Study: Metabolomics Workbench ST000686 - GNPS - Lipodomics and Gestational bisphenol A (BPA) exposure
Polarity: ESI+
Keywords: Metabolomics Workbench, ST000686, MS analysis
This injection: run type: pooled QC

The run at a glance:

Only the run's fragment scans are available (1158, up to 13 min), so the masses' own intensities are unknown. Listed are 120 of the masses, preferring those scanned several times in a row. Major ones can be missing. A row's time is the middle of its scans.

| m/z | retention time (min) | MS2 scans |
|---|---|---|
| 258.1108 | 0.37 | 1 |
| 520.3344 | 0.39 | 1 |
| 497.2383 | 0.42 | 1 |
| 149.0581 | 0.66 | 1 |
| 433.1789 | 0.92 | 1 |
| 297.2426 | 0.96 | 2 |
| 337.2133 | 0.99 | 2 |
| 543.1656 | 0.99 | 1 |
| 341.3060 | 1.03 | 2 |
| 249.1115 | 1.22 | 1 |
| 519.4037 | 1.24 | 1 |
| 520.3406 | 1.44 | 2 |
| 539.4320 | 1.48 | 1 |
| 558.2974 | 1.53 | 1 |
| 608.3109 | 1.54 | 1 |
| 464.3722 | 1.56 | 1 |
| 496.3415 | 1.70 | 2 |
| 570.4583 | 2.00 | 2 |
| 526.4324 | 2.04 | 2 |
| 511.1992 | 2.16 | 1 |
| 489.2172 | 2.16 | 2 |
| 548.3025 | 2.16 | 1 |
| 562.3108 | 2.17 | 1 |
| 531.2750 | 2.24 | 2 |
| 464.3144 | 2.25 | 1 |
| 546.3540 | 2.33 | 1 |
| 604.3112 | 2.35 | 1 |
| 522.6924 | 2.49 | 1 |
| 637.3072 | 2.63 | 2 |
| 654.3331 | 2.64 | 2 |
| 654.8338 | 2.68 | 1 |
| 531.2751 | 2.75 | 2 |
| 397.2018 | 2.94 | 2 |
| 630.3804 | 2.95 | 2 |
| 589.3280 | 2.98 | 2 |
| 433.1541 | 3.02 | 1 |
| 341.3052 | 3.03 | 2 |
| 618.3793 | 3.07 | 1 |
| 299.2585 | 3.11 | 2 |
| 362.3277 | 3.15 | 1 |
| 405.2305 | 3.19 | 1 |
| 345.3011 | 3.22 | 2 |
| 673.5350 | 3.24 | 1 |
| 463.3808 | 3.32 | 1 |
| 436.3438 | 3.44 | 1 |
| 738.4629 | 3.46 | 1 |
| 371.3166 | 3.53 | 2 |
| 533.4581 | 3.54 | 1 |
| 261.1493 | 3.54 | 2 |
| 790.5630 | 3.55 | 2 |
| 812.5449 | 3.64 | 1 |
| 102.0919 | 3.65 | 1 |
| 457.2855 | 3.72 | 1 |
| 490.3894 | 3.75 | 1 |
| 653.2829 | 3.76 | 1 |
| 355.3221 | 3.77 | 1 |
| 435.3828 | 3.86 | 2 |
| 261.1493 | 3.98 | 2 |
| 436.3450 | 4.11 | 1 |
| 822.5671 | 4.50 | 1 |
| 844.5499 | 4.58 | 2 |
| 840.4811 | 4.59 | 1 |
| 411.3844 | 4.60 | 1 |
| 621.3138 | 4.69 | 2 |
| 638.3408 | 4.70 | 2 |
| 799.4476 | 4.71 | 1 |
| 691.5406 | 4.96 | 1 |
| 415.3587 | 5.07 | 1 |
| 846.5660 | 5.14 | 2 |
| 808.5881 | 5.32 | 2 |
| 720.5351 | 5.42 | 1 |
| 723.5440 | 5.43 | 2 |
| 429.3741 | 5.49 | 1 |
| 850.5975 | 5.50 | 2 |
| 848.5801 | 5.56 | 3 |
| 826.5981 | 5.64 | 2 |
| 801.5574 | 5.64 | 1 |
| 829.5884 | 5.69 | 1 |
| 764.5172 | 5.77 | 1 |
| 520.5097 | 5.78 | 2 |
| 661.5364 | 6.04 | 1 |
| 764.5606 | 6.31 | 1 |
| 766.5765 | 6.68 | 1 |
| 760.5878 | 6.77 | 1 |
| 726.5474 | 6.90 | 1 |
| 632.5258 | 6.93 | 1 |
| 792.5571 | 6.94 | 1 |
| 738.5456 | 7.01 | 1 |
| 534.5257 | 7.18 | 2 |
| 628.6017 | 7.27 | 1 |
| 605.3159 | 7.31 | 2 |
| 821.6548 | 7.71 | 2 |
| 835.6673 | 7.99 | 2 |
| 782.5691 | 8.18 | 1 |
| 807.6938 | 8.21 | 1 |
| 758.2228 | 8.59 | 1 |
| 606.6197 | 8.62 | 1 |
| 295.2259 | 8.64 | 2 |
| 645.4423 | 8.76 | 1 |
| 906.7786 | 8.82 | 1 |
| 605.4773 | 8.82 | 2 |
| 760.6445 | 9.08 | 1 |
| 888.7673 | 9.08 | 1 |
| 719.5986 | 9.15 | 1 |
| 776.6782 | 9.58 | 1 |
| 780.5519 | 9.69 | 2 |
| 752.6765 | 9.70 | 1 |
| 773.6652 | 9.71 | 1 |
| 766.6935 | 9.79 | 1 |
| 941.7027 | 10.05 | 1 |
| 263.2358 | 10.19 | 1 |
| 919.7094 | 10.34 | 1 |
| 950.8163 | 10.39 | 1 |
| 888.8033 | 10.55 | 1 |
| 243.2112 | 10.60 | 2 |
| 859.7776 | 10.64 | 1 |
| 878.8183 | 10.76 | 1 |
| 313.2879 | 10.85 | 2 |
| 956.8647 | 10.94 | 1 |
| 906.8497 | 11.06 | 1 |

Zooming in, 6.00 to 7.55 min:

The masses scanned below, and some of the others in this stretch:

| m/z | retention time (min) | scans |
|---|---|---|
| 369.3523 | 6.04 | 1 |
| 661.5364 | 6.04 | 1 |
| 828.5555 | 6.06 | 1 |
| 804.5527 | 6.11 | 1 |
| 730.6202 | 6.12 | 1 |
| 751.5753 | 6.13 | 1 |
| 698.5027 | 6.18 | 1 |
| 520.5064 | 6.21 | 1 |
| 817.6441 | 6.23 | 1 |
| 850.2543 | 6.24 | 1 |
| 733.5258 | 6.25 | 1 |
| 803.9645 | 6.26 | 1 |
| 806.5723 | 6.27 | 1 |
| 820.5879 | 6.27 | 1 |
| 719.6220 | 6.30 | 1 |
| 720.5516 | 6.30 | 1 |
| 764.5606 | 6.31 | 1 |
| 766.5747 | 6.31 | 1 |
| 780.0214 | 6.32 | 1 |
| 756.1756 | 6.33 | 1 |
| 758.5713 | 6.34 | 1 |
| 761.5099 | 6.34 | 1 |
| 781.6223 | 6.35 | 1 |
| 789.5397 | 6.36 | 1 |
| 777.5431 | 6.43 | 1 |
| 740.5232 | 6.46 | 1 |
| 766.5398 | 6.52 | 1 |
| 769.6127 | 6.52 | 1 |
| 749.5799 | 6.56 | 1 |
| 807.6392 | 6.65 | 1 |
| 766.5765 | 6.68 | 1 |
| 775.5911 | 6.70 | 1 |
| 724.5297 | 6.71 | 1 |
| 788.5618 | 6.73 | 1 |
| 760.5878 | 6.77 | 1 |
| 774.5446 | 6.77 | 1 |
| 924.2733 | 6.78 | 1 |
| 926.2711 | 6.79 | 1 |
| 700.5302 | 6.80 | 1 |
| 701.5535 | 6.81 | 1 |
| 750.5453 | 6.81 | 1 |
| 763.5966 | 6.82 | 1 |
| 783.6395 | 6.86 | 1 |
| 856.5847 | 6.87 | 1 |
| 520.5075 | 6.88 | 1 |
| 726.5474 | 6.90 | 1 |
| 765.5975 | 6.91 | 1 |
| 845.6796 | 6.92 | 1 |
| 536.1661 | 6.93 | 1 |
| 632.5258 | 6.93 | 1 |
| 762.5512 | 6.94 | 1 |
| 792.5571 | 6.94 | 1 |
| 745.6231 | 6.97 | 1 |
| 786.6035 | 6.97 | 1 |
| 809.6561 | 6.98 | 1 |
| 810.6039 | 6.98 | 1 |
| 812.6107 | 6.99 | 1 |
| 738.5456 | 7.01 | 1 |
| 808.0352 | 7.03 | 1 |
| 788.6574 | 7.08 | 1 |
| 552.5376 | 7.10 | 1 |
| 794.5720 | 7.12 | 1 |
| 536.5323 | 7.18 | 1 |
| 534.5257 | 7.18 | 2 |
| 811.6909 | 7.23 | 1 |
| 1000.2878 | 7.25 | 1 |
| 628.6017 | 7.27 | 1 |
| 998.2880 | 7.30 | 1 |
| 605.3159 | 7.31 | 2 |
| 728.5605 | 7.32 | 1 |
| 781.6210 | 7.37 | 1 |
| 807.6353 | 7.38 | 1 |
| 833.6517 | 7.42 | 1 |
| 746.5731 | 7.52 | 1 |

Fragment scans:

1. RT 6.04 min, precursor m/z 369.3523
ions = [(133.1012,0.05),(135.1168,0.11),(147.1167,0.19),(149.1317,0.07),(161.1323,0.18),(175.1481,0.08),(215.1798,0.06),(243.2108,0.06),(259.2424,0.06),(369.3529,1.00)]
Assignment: Ion formula C27H45+; adduct and structure open. Likely class: Steroids and steroid derivatives.
Peak formulas, by exact mass:
- 133.1012: C10H13+
- 135.1168: C10H15+
- 147.1167: C11H15+
- 149.1317: C11H17+
- 161.1323: C12H17+
- 175.1481: C13H19+
- 215.1798: C16H23+
- 243.2108: C18H27+
- 259.2424: C19H31+
- 369.3529: precursor

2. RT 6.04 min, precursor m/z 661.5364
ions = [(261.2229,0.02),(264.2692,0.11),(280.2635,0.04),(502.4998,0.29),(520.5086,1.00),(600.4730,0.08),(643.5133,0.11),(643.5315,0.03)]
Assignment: Candidate ion formulas, none certain: C36H73N2O8+ 0.18.

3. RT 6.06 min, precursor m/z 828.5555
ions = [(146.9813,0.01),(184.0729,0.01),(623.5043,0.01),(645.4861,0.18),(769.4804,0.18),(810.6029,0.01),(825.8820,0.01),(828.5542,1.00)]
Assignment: Likely formula C46H80NO8P ([M+Na]+, ion C46H80NNaO8P+). Likely class: Glycerophospholipids.
Peak formulas, by exact mass:
- 146.9813: C2H5NaO4P+
- 769.4804: C43H71NaO8P+
- 828.5542: precursor

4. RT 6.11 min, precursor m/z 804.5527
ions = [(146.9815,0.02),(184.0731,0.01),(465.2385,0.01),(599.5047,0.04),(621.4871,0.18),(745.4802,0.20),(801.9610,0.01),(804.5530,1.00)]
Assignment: Likely formula C44H80NO8P ([M+Na]+, ion C44H80NNaO8P+). Likely class: Glycerophospholipids.
Peak formulas, by exact mass:
- 146.9815: C2H5NaO4P+
- 745.4802: C41H71NaO8P+
- 804.5530: precursor

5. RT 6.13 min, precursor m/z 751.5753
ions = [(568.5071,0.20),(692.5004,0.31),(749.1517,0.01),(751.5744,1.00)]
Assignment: Lipid SM 36:2;O2 (C41H81N2O6P, [M+Na]+); chains and positions are not fixed.
Peak formulas, by exact mass:
- 692.5004: C38H72NNaO6P+
- 751.5744: precursor

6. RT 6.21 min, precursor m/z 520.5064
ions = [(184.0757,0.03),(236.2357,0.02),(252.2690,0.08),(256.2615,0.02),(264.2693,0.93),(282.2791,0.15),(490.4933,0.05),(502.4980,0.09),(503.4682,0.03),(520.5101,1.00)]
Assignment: Cer 18:1;O2/16:0, C34H67NO3, [M+H-H2O]+; ceramide by its class-specific fragments.
Peak formulas, by exact mass:
- 252.2690: C17H34N+
- 264.2693: C18H34N+
- 282.2791: C18H36NO+
- 502.4980: C34H64NO+
- 520.5101: precursor

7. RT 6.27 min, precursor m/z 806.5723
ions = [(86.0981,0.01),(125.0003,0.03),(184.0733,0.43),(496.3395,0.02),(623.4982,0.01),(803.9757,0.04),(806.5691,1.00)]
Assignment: Level 3: PC 38:6 | C46H80NO8P | [M+H]+.
Peak formulas, by exact mass:
- 125.0003: C2H6O4P+
- 184.0733: C5H15NO4P+
- 806.5691: precursor

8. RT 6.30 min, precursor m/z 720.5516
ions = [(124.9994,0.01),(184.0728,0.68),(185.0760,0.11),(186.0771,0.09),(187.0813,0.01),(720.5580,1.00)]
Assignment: Lipid: PC 31:0 (C39H78NO8P, [M+H]+).
Peak formulas, by exact mass:
- 184.0728: C5H15NO4P+
- 720.5580: precursor

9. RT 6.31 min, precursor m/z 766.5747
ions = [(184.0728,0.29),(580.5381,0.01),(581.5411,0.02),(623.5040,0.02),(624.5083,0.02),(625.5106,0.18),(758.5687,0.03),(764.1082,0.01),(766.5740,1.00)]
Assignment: Lipid: PC O-36:5 (C44H80NO7P, [M+H]+).
Peak formulas, by exact mass:
- 184.0728: C5H15NO4P+
- 766.5740: precursor

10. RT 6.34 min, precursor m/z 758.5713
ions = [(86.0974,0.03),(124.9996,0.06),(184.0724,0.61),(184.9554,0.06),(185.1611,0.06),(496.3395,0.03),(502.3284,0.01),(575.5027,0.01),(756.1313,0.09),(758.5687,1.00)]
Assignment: phosphatidylcholine; PC 34:2; C42H80NO8P; [M+H]+.
Peak formulas, by exact mass:
- 86.0974: C5H12N+
- 124.9996: C2H6O4P+
- 184.0724: C5H15NO4P+
- 496.3395: C24H51NO7P+
- 758.5687: precursor

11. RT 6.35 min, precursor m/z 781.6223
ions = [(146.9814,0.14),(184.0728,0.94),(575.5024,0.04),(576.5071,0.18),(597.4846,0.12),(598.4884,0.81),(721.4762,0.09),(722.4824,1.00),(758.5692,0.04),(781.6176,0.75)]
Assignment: Ion formula C45H86N2O6P+; adduct and structure open.

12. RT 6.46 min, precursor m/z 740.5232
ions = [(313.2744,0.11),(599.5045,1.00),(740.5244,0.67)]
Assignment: Ion formula C41H75NO8P+; adduct and structure open. Likely class: Glycerophospholipids.
Peak formulas, by exact mass:
- 313.2744: C19H37O3+
- 599.5045: C39H67O4+
- 740.5244: precursor

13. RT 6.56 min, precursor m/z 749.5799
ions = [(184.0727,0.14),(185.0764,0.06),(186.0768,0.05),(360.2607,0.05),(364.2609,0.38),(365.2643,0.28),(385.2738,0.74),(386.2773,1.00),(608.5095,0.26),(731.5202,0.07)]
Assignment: Candidate ion formulas, none certain: C40H82N2O8P+ 0.27.

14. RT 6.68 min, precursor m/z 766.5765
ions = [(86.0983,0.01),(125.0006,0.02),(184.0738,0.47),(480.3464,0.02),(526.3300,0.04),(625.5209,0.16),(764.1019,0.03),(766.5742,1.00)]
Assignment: ether phosphatidylcholine; PC O-36:5; C44H80NO7P; [M+H]+.
Peak formulas, by exact mass:
- 125.0006: C2H6O4P+
- 184.0738: C5H15NO4P+
- 526.3300: C28H49NO6P+
- 766.5742: precursor

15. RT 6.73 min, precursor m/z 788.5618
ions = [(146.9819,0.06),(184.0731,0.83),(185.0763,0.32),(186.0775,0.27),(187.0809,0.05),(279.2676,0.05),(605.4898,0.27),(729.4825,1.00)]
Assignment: Comes out with scan 14, and together they fit one molecule, C44H80NO7P, as [M+H]+ there and [M+Na]+ here. Probably PC O-36:5, C44H80NO7P, as [M+Na]+.
Peak formulas, by exact mass:
- 146.9819: C2H5NaO4P+
- 729.4825: C41H71NaO7P+

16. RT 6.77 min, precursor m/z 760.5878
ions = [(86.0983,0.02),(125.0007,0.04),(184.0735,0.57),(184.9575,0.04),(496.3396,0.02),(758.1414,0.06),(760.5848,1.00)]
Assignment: Lipid: PC 34:1 (C42H82NO8P, [M+H]+).
Peak formulas, by exact mass:
- 125.0007: C2H6O4P+
- 184.0735: C5H15NO4P+
- 496.3396: C24H51NO7P+
- 760.5848: precursor

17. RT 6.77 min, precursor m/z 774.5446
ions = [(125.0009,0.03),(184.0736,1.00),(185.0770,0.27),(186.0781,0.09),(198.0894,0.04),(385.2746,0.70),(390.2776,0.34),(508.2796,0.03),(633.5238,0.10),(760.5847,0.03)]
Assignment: Ion formula C45H77NO7P+; adduct and structure open. Likely class: Glycerophospholipids.
Peak formulas, by exact mass:
- 184.0736: C5H15NO4P+
- 385.2746: C25H37O3+
- 633.5238: C43H69O3+

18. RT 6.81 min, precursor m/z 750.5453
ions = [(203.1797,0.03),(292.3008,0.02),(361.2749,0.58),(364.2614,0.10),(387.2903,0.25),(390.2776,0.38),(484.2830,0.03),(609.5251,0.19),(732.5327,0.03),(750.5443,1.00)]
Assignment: Likely formula C43H76NO7P ([M+H]+, ion C43H77NO7P+). Likely class: Glycerophospholipids.
Peak formulas, by exact mass:
- 203.1797: C15H23+
- 292.3008: C20H38N+
- 361.2749: C23H37O3+
- 387.2903: C25H39O3+
- 484.2830: C25H43NO6P+
- 609.5251: C41H69O3+
- 732.5327: C43H75NO6P+
- 750.5443: precursor

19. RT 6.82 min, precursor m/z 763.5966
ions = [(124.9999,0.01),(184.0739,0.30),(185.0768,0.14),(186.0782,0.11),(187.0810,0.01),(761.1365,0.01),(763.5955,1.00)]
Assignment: Best ion formula, uncertain: C41H84N2O8P+.
Peak formulas, by exact mass:
- 184.0739: C5H15NO4P+
- 186.0782: C11H10N2O+•
- 763.5955: precursor

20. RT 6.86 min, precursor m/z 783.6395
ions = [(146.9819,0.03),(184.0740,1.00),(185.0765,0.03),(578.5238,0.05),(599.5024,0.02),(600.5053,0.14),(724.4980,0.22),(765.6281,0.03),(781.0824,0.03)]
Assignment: Likely formula C45H87N2O6P ([M+H]+, ion C45H88N2O6P+). Likely class: Sphingolipids.
Peak formulas, by exact mass:
- 184.0740: C5H15NO4P+
- 578.5238: C33H73NO4P+

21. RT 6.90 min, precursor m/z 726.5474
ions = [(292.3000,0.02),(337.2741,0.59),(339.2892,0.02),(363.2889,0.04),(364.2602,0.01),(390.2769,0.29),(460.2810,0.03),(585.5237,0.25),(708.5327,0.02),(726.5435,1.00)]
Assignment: Lipid PE O-36:4 (C41H76NO7P, [M+H]+); chains and positions are not fixed.
Peak formulas, by exact mass:
- 337.2741: C21H37O3+
- 363.2889: C23H39O3+
- 460.2810: C23H43NO6P+
- 585.5237: C39H69O3+
- 726.5435: precursor

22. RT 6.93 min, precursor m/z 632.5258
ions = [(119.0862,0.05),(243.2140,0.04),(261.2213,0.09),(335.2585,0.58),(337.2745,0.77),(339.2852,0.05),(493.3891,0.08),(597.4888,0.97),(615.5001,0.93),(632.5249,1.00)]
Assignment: Level 3: DG 18:2_18:3 | C39H66O5 | [M+NH4]+.
Peak formulas, by exact mass:
- 119.0862: C9H11+
- 261.2213: C18H29O+
- 335.2585: C21H35O3+
- 337.2745: C21H37O3+
- 493.3891: C30H53O5+
- 597.4888: C39H65O4+
- 615.5001: C39H67O5+
- 632.5249: precursor

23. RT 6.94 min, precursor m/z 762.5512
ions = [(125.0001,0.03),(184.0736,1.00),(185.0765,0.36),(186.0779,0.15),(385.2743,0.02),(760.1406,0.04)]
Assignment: Best ion formula, uncertain: C44H77NO7P+. Likely class: Glycerophospholipids.
Peak formulas, by exact mass:
- 184.0736: C5H15NO4P+

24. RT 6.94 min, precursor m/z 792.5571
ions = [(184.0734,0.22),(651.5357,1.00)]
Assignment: Ion formula C45H79NO8P+; adduct and structure open. Likely class: Glycerophospholipids.
Peak formulas, by exact mass:
- 184.0734: C5H15NO4P+
- 651.5357: C43H71O4+

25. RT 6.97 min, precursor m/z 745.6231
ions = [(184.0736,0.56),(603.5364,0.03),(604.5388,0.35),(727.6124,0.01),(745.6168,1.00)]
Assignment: [M+H]+ of SM 37:1;O2, C42H85N2O6P (rule-based lipid annotation).
Peak formulas, by exact mass:
- 184.0736: C5H15NO4P+
- 745.6168: precursor

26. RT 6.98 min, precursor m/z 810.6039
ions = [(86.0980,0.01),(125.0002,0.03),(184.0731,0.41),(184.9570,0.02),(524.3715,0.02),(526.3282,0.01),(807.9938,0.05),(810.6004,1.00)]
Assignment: Lipid: PC 38:4 (C46H84NO8P, [M+H]+).
Peak formulas, by exact mass:
- 125.0002: C2H6O4P+
- 184.0731: C5H15NO4P+
- 524.3715: C26H55NO7P+
- 810.6004: precursor

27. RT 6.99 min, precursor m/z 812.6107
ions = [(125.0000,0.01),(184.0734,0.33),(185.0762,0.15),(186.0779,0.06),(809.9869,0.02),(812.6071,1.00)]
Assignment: Probably PC 38:4, C46H84NO8P, as [M+H]+. The selected precursor is its M+2 isotope peak.

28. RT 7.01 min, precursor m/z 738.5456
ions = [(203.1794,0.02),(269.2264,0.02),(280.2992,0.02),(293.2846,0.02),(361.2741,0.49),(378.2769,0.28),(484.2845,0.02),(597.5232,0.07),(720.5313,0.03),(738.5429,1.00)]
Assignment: Likely formula C42H76NO7P ([M+H]+, ion C42H77NO7P+). Likely class: Glycerophospholipids.
Peak formulas, by exact mass:
- 203.1794: C15H23+
- 280.2992: C19H38N+
- 361.2741: C23H37O3+
- 484.2845: C25H43NO6P+
- 597.5232: C40H69O3+
- 720.5313: C42H75NO6P+
- 738.5429: precursor

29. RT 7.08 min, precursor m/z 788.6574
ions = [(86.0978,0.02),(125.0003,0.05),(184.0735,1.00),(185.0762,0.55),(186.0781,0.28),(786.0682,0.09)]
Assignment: Lipid: PC O-37:1 (C45H90NO7P, [M+H]+). Only the total of carbons and double bonds is known.
Peak formulas, by exact mass:
- 125.0003: C2H6O4P+
- 184.0735: C5H15NO4P+

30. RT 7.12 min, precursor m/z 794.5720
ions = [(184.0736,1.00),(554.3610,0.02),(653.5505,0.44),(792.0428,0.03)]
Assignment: Ion formula C45H81NO8P+; adduct and structure open. Likely class: Glycerophospholipids.
Peak formulas, by exact mass:
- 184.0736: C5H15NO4P+
- 653.5505: C43H73O4+

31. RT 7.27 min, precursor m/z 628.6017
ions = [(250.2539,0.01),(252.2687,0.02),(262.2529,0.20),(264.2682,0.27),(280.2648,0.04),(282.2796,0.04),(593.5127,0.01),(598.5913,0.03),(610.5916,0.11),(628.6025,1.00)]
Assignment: Fragments are those of a ceramide. Mass fits Cer 42:3;O2, C42H79NO3, as [M+H-H2O]+.
Peak formulas, by exact mass:
- 250.2539: C17H32N+
- 252.2687: C17H34N+
- 262.2529: C18H32N+
- 264.2682: C18H34N+
- 280.2648: C18H34NO+
- 282.2796: C18H36NO+
- 598.5913: C41H76NO+
- 610.5916: C42H76NO+
- 628.6025: precursor

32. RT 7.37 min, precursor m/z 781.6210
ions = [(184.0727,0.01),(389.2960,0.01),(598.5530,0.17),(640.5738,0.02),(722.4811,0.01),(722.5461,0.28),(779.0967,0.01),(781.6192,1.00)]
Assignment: Likely formula C43H87N2O6P ([M+Na]+, ion C43H87N2NaO6P+). Likely class: Sphingolipids.
Peak formulas, by exact mass:
- 640.5738: C37H80NNaO3P+
- 722.5461: C40H78NNaO6P+
- 781.6192: precursor

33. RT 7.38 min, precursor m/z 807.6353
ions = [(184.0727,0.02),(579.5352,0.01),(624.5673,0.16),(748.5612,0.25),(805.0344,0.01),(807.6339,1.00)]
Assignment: Lipid SM 40:2;O2 (C45H89N2O6P, [M+Na]+); chains and positions are not fixed.
Peak formulas, by exact mass:
- 748.5612: C42H80NNaO6P+
- 807.6339: precursor

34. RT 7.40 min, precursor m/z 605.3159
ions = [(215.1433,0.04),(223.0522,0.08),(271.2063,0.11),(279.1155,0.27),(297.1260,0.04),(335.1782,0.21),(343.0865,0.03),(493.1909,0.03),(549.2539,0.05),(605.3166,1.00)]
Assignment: Level 3: C33H50O6P2 | [M+H]+ | Bis (2,4-di-tert-butylphenyl) pentaerythritol diphosphite or isomer | CC(C)(C)c1ccc(OP2OCC3(CO2)COP(Oc2ccc(C(C)(C)C)cc2C(C)(C)C)OC3)c(C(C)(C)C)c1.
Peak formulas, by exact mass:
- 215.1433: C15H19O+
- 223.0522: C11H12O3P+
- 271.2063: C19H27O+
- 335.1782: C19H28O3P+
- 605.3166: precursor

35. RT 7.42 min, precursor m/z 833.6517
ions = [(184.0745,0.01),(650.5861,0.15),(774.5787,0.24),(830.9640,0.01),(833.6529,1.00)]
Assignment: Lipid SM 42:3;O2 (C47H91N2O6P, [M+Na]+); chains and positions are not fixed.
Peak formulas, by exact mass:
- 774.5787: C44H82NNaO6P+
- 833.6529: precursor

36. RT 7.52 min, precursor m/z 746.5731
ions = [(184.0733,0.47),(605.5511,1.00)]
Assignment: Ion formula C41H81NO8P+; adduct and structure open. Likely class: Glycerophospholipids.
Peak formulas, by exact mass:
- 184.0733: C5H15NO4P+
- 605.5511: C39H73O4+

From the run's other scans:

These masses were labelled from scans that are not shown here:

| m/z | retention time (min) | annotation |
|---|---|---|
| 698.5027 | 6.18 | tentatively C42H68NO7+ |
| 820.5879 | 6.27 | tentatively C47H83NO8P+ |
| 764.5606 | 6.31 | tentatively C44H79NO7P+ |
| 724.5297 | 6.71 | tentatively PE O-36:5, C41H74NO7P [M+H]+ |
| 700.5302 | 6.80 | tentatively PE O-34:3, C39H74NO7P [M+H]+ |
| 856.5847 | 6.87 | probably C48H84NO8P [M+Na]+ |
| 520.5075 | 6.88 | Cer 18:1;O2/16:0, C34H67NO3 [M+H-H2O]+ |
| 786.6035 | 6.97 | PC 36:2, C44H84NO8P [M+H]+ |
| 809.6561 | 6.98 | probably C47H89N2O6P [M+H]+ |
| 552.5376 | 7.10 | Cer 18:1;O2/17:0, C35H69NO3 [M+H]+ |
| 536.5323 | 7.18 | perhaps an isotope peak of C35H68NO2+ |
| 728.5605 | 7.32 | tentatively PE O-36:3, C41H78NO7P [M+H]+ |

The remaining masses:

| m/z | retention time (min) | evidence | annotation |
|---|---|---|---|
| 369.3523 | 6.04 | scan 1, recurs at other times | C27H45+ (perhaps background, or a peak's tail) |
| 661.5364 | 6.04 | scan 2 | unknown |
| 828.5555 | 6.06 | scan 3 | probably C46H80NO8P [M+Na]+ |
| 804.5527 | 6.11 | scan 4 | probably C44H80NO8P [M+Na]+ |
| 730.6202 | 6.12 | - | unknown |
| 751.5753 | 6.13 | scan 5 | SM 36:2;O2, C41H81N2O6P [M+Na]+ |
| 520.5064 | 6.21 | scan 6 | Cer 18:1;O2/16:0, C34H67NO3 [M+H-H2O]+ |
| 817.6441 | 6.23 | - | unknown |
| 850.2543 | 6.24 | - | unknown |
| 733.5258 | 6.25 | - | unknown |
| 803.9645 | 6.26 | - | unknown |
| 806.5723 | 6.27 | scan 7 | PC 38:6, C46H80NO8P [M+H]+ |
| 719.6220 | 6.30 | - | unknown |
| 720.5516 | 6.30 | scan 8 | PC 31:0, C39H78NO8P [M+H]+ |
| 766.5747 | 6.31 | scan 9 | PC O-36:5, C44H80NO7P [M+H]+ |
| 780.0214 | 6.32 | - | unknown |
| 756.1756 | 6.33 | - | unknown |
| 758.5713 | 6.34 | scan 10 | PC 34:2, C42H80NO8P [M+H]+ |
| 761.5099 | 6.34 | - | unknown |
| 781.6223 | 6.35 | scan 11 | probably C45H86N2O6P+ |
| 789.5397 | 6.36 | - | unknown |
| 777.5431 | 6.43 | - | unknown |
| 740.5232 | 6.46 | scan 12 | C41H75NO8P+ |
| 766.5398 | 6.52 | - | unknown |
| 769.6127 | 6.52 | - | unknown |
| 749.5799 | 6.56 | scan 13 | unknown |
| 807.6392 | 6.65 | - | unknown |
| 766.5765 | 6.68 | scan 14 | PC O-36:5, C44H80NO7P [M+H]+ |
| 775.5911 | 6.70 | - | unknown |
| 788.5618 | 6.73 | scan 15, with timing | probably [M+Na]+ of the molecule that gives 766.5765 (PC O-36:5) |
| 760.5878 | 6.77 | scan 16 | PC 34:1, C42H82NO8P [M+H]+ |
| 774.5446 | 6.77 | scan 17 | C45H77NO7P+ |
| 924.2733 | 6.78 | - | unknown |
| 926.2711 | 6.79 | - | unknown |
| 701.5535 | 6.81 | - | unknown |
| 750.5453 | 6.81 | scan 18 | probably C43H76NO7P [M+H]+ |
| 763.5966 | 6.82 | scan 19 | tentatively C41H84N2O8P+ |
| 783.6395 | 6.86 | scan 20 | probably C45H87N2O6P [M+H]+ |
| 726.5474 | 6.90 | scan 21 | PE O-36:4, C41H76NO7P [M+H]+ |
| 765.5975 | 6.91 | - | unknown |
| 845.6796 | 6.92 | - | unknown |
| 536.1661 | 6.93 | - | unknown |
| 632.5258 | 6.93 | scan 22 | DG 18:2_18:3, C39H66O5 [M+NH4]+ |
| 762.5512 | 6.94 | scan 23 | tentatively C44H77NO7P+ |
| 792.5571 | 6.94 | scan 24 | C45H79NO8P+ |
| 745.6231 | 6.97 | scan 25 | SM 37:1;O2, C42H85N2O6P [M+H]+ |
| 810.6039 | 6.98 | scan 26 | PC 38:4, C46H84NO8P [M+H]+ |
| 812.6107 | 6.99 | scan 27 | perhaps an isotope peak of C46H85NO8P+ |
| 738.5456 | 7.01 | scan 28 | probably C42H76NO7P [M+H]+ |
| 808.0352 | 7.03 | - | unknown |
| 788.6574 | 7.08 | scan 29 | PC O-37:1, C45H90NO7P [M+H]+ |
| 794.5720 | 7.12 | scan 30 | C45H81NO8P+ |
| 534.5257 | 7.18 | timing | probably [M+H-H2O]+ of the molecule that gives 552.5376 (Cer 18:1;O2/17:0) |
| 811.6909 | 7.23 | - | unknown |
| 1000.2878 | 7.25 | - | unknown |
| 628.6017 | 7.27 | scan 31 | Cer 42:3;O2, C42H79NO3 [M+H-H2O]+ |
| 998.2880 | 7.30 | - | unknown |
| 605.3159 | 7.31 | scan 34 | tentatively Bis (2,4-di-tert-butylphenyl) pentaerythritol diphosphite or an isomer, C33H50O6P2 [M+H]+, usually a lab contaminant |
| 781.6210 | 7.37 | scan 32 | probably C43H87N2O6P [M+Na]+ |
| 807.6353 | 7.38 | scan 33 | SM 40:2;O2, C45H89N2O6P [M+Na]+ |
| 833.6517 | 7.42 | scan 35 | SM 42:3;O2, C47H91N2O6P [M+Na]+ |
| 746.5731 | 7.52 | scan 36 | C41H81NO8P+ |

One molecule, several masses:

- At 6.68 min, 2 masses probably come from one molecule, PC O-36:5 (C44H80NO7P): 766.5765 [M+H]+ and 788.5618 [M+Na]+.
- At 7.10 min, 2 masses probably come from one molecule, Cer 18:1;O2/17:0 (C35H69NO3): 552.5376 [M+H]+ and 534.5257 [M+H-H2O]+.